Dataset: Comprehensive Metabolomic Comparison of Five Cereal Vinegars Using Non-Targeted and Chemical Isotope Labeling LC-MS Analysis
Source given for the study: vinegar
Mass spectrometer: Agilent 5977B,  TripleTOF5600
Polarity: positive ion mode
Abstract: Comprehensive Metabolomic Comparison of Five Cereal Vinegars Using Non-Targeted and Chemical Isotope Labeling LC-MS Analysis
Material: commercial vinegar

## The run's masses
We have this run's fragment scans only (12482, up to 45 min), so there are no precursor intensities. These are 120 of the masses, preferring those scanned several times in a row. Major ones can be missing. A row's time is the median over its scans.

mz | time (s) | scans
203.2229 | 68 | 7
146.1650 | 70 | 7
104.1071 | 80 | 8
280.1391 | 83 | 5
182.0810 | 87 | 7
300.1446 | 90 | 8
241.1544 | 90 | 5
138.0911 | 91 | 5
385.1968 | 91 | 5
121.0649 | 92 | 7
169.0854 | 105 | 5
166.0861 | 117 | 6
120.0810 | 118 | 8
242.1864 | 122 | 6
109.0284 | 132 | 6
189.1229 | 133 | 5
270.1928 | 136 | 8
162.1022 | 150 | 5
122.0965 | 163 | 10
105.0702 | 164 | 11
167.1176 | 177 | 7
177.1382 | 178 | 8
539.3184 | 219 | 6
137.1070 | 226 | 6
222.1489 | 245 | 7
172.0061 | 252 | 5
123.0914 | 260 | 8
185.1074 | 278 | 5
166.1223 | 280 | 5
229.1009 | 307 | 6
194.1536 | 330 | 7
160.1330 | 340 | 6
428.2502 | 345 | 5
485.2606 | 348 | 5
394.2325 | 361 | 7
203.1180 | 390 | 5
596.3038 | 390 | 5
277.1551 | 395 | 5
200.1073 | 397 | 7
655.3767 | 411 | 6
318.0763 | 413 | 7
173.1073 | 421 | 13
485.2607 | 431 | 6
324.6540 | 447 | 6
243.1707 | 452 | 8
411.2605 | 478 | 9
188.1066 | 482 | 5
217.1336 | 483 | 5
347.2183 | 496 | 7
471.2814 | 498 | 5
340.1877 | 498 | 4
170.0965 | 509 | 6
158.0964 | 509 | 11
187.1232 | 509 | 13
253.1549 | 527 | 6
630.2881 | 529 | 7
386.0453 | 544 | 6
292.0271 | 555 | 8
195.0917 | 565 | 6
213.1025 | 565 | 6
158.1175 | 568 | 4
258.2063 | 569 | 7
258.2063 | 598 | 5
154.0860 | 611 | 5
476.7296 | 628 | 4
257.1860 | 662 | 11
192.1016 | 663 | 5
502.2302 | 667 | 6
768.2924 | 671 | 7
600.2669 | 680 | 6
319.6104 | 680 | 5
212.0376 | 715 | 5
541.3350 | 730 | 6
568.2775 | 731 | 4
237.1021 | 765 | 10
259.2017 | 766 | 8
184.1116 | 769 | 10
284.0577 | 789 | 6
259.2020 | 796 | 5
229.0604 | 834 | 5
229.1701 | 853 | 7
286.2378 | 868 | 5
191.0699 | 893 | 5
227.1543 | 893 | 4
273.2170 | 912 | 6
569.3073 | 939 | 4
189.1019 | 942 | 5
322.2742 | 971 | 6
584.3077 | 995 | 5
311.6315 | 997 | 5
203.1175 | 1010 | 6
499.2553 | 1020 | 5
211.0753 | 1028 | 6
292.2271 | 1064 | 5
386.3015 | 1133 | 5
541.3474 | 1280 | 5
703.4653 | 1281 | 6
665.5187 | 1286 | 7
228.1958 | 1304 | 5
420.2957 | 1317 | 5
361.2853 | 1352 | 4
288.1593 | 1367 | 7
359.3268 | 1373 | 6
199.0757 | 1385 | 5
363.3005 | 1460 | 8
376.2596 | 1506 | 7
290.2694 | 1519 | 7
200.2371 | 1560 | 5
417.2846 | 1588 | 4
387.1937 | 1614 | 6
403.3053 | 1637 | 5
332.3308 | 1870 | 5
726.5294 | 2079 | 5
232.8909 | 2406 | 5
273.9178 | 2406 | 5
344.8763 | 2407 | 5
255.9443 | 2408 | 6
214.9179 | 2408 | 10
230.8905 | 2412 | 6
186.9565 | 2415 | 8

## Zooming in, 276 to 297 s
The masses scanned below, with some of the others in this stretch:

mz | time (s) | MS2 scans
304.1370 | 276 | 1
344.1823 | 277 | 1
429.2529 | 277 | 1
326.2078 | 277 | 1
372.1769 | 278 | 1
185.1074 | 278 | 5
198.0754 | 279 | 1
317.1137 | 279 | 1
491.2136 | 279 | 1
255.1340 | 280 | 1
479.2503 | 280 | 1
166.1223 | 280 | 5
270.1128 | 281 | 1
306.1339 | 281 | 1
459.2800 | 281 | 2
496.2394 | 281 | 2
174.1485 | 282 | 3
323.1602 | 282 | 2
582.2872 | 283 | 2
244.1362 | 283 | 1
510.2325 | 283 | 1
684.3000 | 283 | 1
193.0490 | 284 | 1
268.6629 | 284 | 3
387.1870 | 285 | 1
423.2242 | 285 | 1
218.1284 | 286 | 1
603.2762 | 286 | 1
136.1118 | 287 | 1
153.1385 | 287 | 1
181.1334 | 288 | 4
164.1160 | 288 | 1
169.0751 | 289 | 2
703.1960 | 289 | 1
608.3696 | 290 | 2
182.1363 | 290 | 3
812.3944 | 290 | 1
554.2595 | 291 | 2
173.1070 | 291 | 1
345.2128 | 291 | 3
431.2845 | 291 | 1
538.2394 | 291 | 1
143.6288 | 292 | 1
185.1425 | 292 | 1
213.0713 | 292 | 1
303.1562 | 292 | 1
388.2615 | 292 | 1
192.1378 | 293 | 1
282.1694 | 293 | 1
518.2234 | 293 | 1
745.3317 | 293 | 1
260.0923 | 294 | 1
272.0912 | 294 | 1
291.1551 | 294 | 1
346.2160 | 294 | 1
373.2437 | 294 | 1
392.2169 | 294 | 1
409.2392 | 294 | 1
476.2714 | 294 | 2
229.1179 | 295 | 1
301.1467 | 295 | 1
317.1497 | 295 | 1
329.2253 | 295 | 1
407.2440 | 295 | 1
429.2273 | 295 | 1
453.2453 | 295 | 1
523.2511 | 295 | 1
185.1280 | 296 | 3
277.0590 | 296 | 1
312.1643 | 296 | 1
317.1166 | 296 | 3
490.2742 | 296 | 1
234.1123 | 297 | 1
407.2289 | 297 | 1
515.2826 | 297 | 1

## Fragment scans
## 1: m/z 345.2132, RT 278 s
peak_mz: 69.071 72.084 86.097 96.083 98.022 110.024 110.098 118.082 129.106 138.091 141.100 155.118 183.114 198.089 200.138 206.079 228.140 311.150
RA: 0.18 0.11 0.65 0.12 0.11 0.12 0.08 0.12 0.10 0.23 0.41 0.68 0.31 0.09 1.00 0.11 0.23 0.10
Ion formula probably C15H29N4O5+. The call may need more than this one scan.

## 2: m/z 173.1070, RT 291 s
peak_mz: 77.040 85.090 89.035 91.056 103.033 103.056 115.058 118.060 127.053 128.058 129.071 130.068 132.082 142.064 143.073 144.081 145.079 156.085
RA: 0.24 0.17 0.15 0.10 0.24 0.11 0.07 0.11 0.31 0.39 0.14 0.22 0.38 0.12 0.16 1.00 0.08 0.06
The ion is C11H13N2+. Likely class: Indoles and derivatives.
Assigned peaks:
  144.081 = C10H10N+ (CH3N lost)
  143.073 = C10H9N+•
  132.082 = C9H10N+ (C2H3N lost)
  127.053 = C10H7+ (CH6N2 lost)
  103.056 = C8H7+ (C3H6N2 lost)

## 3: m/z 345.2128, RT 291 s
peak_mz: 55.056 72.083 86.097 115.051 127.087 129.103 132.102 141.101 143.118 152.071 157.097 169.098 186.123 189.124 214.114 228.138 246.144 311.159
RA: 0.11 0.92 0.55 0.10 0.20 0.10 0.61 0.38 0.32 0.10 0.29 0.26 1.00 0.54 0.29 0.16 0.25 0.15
Small ions: 129.103 C6H13N2O+, 86.097 C5H12N+. No formula scored well. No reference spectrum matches.

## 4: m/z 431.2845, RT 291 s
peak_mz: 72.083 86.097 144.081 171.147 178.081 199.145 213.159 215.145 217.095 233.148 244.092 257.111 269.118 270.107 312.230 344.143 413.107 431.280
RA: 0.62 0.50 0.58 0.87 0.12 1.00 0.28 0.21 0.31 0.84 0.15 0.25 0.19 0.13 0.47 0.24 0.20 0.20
Ion formula probably C20H39N4O6+. A better scan would help confirm this.

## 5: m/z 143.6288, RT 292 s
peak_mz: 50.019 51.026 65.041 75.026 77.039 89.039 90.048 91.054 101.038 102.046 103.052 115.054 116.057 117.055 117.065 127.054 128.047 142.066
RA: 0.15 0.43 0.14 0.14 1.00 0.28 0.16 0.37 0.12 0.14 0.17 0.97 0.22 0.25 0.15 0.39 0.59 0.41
No formula scored well. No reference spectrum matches.

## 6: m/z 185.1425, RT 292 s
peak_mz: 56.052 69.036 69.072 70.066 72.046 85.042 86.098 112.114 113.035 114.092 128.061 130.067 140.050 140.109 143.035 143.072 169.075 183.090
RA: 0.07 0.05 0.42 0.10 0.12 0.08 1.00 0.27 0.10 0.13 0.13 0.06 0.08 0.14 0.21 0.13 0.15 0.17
No formula scored well. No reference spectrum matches.

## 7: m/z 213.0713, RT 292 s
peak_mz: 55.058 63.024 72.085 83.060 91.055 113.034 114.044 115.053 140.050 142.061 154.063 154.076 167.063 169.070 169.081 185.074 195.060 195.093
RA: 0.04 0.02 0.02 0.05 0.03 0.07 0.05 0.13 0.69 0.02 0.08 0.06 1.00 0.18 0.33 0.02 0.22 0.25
Losses from the precursor: CO2 to 169.081. No formula scored well. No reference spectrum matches.

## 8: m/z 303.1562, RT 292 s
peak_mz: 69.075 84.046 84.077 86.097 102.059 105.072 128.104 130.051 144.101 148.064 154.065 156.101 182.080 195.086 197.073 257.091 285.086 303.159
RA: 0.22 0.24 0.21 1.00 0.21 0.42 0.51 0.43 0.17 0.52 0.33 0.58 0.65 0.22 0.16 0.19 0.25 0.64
Small ions: 130.051 C5H8NO3+, 86.097 C5H12N+, 84.046 C4H6NO+. No formula scored well. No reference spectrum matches.

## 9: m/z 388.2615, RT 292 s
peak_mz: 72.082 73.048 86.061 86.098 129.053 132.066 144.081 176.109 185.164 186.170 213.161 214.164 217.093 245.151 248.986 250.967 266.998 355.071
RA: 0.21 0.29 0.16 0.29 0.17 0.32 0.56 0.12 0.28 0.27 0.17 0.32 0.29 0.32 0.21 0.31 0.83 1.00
Small ions: 144.081 C10H10N+, 132.066 C5H10NO3+, 86.098 C5H12N+, 86.061 C4H8NO+, 72.082 C4H10N+. No formula scored well. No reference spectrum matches.

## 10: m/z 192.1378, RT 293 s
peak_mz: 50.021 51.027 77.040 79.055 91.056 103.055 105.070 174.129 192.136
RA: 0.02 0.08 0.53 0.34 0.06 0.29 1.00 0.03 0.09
The ion is C12H18NO+. Likely class: Benzene and substituted derivatives.
Assigned peaks:
  105.070 = C8H9+ (C4H9NO lost)
  103.055 = C8H7+ (C4H11NO lost)
  79.055 = C6H7+

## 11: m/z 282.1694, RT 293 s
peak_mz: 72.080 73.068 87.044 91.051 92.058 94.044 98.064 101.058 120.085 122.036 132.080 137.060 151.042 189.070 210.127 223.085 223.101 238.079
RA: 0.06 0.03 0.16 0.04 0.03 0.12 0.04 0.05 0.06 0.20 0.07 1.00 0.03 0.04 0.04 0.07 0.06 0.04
The ion is C15H24NO4+. Likely class: Phenols.
Assigned peaks:
  137.060 = C8H9O2+
  122.036 = C7H6O2+•
  87.044 = C4H7O2+

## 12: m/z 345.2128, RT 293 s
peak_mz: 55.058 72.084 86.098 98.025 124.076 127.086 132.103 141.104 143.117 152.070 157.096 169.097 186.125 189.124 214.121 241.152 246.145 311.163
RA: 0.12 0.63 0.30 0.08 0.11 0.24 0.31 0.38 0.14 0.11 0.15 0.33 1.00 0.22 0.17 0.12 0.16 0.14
Likely formula C15H28N4O5 ([M+H]+, ion C15H29N4O5+).
Structure candidates for C15H28N4O5 [M+H]+, most likely first:
  Asn-Val-Ile, CCC(C)C(NC(=O)C(NC(=O)C(N)CC(N)=O)C(C)C)C(=O)O (11%)
  Asn-Val-Leu, CC(C)CC(NC(=O)C(NC(=O)C(N)CC(N)=O)C(C)C)C(=O)O (5%)
  something else (84%)
Assigned peaks:
  246.145 = C10H20N3O4+ (C5H9NO lost)
  241.152 = C7H21N4O5+
  189.124 = C8H17N2O3+
  186.125 = C8H16N3O2+
  169.097 = C8H13N2O2+
  152.070 = C8H10NO2+
  132.103 = C6H14NO2+
  127.086 = C6H11N2O+
  124.076 = C7H10NO+

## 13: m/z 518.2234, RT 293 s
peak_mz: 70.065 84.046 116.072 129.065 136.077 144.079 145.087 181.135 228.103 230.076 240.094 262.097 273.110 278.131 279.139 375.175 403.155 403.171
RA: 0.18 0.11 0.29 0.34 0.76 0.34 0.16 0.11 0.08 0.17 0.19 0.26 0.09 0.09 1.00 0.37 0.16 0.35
Small ions: 136.077 C8H10NO+, 116.072 C5H10NO2+, 84.046 C4H6NO+, 70.065 C4H8N+. No formula scored well. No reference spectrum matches.

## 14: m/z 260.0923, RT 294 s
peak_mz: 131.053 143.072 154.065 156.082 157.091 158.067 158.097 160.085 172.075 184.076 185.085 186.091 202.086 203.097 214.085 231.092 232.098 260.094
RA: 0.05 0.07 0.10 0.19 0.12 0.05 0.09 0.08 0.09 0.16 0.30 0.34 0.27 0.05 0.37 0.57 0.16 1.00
Likely formula C14H13NO4 ([M+H]+, ion C14H14NO4+).

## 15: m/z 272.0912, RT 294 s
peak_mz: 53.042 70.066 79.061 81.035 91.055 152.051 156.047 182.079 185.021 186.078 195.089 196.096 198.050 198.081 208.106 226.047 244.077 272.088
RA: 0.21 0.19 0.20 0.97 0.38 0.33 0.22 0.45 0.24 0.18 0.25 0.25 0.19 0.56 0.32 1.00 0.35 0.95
Small ions: 91.055 C7H7+, 81.035 C5H5O+, 70.066 C4H8N+. No formula scored well. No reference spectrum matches.

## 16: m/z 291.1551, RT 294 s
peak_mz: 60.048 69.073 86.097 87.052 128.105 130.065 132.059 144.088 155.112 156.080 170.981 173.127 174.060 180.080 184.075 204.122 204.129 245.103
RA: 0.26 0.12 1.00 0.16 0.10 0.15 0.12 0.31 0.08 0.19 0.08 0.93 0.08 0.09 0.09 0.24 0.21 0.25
Small ions: 86.097 C5H12N+. No formula scored well. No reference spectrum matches.

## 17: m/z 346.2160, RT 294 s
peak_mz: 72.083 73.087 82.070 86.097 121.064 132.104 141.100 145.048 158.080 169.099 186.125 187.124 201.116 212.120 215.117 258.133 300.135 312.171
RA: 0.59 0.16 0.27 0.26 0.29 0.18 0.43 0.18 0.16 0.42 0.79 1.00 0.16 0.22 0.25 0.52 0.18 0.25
Likely formula C15H28N4O5 ([M+H]+, ion C15H29N4O5+). The selected precursor is its M+1 isotope peak.

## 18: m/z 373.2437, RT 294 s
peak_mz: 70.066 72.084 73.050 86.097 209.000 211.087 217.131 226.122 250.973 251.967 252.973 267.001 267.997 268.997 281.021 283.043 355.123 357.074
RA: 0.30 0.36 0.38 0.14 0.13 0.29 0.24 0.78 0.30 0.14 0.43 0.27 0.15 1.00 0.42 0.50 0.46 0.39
Small ions: 86.097 C5H12N+, 70.066 C4H8N+. No formula scored well. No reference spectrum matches.

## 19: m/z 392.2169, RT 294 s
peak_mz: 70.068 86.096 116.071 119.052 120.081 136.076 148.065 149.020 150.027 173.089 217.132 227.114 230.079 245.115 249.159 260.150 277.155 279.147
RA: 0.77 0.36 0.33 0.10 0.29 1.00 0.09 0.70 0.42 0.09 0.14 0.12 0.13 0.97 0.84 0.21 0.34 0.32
Likely formula C20H29N3O5 ([M+H]+, ion C20H30N3O5+). Likely class: Carboxylic acids and derivatives.
Structure candidates for C20H29N3O5 [M+H]+, most likely first:
  Tyr-Ile-Pro, CCC(C)C(NC(=O)C(N)Cc1ccc(O)cc1)C(=O)N1CCCC1C(=O)O (18%)
  Tyr-Leu-Pro, CC(C)CC(NC(=O)C(N)Cc1ccc(O)cc1)C(=O)N1CCCC1C(=O)O (13%)
  Leu-Tyr-Pro, CC(C)CC(N)C(=O)NC(Cc1ccc(O)cc1)C(=O)N1CCCC1C(=O)O (13%)
  Ile-Tyr-Pro, CCC(C)C(N)C(=O)NC(Cc1ccc(O)cc1)C(=O)N1CCCC1C(=O)O (9%)
  something else (47%)
Assigned peaks:
  279.147 = C15H21NO4+•
  277.155 = C15H21N2O3+
  260.150 = C12H22NO5+
  249.159 = C14H21N2O2+
  245.115 = C10H17N2O5+
  230.079 = C8H12N3O5+
  149.020 = C3H5N2O5+
  136.076 = C8H10NO+
  120.081 = C8H10N+
  116.071 = C5H10NO2+
  86.096 = C5H12N+

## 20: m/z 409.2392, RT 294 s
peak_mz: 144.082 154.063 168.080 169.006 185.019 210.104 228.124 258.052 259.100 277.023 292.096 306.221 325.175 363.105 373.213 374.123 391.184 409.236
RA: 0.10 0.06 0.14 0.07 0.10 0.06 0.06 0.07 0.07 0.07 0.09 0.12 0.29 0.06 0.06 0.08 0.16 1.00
No formula scored well. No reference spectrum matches.

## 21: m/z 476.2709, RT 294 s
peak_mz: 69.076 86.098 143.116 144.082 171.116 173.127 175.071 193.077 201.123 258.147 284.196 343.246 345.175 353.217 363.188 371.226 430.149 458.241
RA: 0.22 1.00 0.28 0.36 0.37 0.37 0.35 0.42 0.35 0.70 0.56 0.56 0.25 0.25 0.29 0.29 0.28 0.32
Ion formula probably C20H38N5O8+.
Structure candidates for C20H37N5O8 [M+H]+, most likely first:
  CCC(C)C(N)C(=O)NC(CC(C)C)C(=O)NCC(=O)NC(CO)C(=O)NC(CO)C(=O)O (14%)
  CCC(C)C(NC(=O)CNC(=O)C(N)CC(C)C)C(=O)NC(CO)C(=O)NC(CO)C(=O)O (in silico) (5%)
  CCC(C)C(N)C(=O)NCC(=O)NC(CC(C)C)C(=O)NC(CO)C(=O)NC(CO)C(=O)O (in silico) (4%)
  something else (77%)
Assigned peaks:
  458.241 = C20H34N4O8+•
  363.188 = C14H27N4O7+
  284.196 = C9H26N5O5+
  258.147 = C11H20N3O4+
  201.123 = C9H17N2O3+
  193.077 = C13H9N2+
  175.071 = C6H11N2O4+
  171.116 = C13H15+
  144.082 = C10H10N+
  86.098 = C5H12N+

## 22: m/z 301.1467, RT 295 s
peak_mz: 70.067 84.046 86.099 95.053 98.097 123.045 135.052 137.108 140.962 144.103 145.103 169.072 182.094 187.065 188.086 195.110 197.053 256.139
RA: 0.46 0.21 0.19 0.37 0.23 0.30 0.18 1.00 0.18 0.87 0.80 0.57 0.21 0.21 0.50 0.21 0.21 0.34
Small ions: 137.108 C8H13N2+, 98.097 C6H12N+. No formula scored well. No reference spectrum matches.

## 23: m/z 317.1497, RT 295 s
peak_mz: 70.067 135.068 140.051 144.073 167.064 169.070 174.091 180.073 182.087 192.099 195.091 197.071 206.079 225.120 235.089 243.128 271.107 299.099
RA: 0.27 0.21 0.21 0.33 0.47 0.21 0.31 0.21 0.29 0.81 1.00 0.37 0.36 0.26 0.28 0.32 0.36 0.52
No formula scored well. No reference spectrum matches.

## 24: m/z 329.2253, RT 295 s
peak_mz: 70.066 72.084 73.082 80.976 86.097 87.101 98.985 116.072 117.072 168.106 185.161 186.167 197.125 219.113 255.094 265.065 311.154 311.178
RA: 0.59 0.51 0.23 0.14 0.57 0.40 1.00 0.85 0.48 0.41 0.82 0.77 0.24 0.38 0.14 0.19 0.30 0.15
Small ions: 116.072 C5H10NO2+, 86.097 C5H12N+, 70.066 C4H8N+. No formula scored well. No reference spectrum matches.

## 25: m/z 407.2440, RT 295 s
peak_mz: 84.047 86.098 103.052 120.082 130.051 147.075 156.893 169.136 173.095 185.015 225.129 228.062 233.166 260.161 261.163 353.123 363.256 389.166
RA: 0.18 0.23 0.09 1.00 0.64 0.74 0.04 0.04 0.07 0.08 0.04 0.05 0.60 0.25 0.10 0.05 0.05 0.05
Small ions: 130.051 C5H8NO3+, 120.082 C8H10N+, 86.098 C5H12N+. No formula scored well. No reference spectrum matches.

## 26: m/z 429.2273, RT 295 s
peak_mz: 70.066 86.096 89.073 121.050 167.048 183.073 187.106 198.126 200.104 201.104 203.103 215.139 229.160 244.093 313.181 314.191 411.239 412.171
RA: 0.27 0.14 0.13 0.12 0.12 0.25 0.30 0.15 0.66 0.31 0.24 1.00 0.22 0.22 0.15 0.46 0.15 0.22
Small ions: 86.096 C5H12N+, 70.066 C4H8N+. No formula scored well. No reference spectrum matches.

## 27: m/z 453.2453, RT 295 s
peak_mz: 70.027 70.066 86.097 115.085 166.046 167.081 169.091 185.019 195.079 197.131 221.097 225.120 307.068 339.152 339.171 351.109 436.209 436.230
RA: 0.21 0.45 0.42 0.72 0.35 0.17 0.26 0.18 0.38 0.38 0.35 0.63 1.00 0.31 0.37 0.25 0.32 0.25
Small ions: 86.097 C5H12N+, 70.066 C4H8N+. No formula scored well. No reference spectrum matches.

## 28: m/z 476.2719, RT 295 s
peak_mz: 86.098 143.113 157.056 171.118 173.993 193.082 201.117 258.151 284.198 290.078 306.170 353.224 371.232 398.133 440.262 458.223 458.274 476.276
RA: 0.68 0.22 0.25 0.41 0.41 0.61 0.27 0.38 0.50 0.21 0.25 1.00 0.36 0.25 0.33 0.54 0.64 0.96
Ion formula probably C20H38N5O8+. A better scan would help confirm this.

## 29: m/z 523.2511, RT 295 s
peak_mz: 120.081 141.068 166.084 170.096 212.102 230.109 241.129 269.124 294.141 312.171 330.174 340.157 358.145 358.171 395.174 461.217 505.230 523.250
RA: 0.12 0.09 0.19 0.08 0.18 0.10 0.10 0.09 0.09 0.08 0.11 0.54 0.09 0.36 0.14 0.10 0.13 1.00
Small ions: 120.081 C8H10N+. No formula scored well. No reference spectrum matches.

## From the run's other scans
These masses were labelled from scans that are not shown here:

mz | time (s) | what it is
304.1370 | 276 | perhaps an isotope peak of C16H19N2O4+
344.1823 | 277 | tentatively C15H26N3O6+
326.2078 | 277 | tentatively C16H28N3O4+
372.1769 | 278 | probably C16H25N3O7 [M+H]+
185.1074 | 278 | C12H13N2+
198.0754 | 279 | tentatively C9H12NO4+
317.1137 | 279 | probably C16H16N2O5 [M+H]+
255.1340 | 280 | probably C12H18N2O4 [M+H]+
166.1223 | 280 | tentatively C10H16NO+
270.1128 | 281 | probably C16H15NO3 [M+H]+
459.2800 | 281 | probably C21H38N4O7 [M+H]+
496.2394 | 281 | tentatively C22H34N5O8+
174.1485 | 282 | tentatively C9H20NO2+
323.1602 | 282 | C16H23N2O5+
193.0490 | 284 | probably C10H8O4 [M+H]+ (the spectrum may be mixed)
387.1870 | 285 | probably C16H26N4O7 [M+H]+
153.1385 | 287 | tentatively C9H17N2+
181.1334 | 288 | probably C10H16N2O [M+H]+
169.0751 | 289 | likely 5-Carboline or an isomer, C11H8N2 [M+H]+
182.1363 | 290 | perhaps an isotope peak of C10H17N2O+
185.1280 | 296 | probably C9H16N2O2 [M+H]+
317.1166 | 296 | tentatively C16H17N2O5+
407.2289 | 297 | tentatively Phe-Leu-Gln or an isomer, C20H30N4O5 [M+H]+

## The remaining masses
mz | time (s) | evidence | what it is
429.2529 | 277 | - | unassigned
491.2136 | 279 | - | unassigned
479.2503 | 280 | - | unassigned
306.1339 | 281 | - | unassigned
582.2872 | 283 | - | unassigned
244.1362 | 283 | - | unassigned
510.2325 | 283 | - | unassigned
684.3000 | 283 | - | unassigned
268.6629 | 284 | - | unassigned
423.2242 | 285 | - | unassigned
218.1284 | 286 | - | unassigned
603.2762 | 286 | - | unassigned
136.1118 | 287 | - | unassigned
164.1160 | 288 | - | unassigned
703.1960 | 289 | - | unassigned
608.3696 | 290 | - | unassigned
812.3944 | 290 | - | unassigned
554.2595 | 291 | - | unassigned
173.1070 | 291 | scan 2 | C11H13N2+
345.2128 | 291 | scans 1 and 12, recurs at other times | probably C15H28N4O5 [M+H]+ (perhaps background, or a peak's tail)
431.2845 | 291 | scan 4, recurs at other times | tentatively C20H39N4O6+ (perhaps background, or a peak's tail)
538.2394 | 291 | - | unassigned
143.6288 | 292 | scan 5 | unassigned
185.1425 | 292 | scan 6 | unassigned
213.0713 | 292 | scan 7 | unassigned
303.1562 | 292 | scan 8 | unassigned
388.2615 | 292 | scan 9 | unassigned
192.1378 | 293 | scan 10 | C12H18NO+
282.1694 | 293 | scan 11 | C15H24NO4+
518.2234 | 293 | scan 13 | unassigned
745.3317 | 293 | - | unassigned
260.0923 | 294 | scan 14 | probably C14H13NO4 [M+H]+
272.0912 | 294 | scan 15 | unassigned
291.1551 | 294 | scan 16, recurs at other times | unassigned (perhaps background, or a peak's tail)
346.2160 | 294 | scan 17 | perhaps an isotope peak of C15H29N4O5+
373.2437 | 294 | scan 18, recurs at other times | unassigned (perhaps background, or a peak's tail)
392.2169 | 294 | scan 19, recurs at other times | probably C20H29N3O5 [M+H]+ (perhaps background, or a peak's tail)
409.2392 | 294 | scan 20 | unassigned
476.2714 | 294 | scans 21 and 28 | tentatively C20H38N5O8+
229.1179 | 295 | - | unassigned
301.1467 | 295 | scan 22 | unassigned
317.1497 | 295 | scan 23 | unassigned
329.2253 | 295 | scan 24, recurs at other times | unassigned (perhaps background, or a peak's tail)
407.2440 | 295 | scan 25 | unassigned
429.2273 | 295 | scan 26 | unassigned
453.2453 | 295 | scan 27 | unassigned
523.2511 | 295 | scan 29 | unassigned
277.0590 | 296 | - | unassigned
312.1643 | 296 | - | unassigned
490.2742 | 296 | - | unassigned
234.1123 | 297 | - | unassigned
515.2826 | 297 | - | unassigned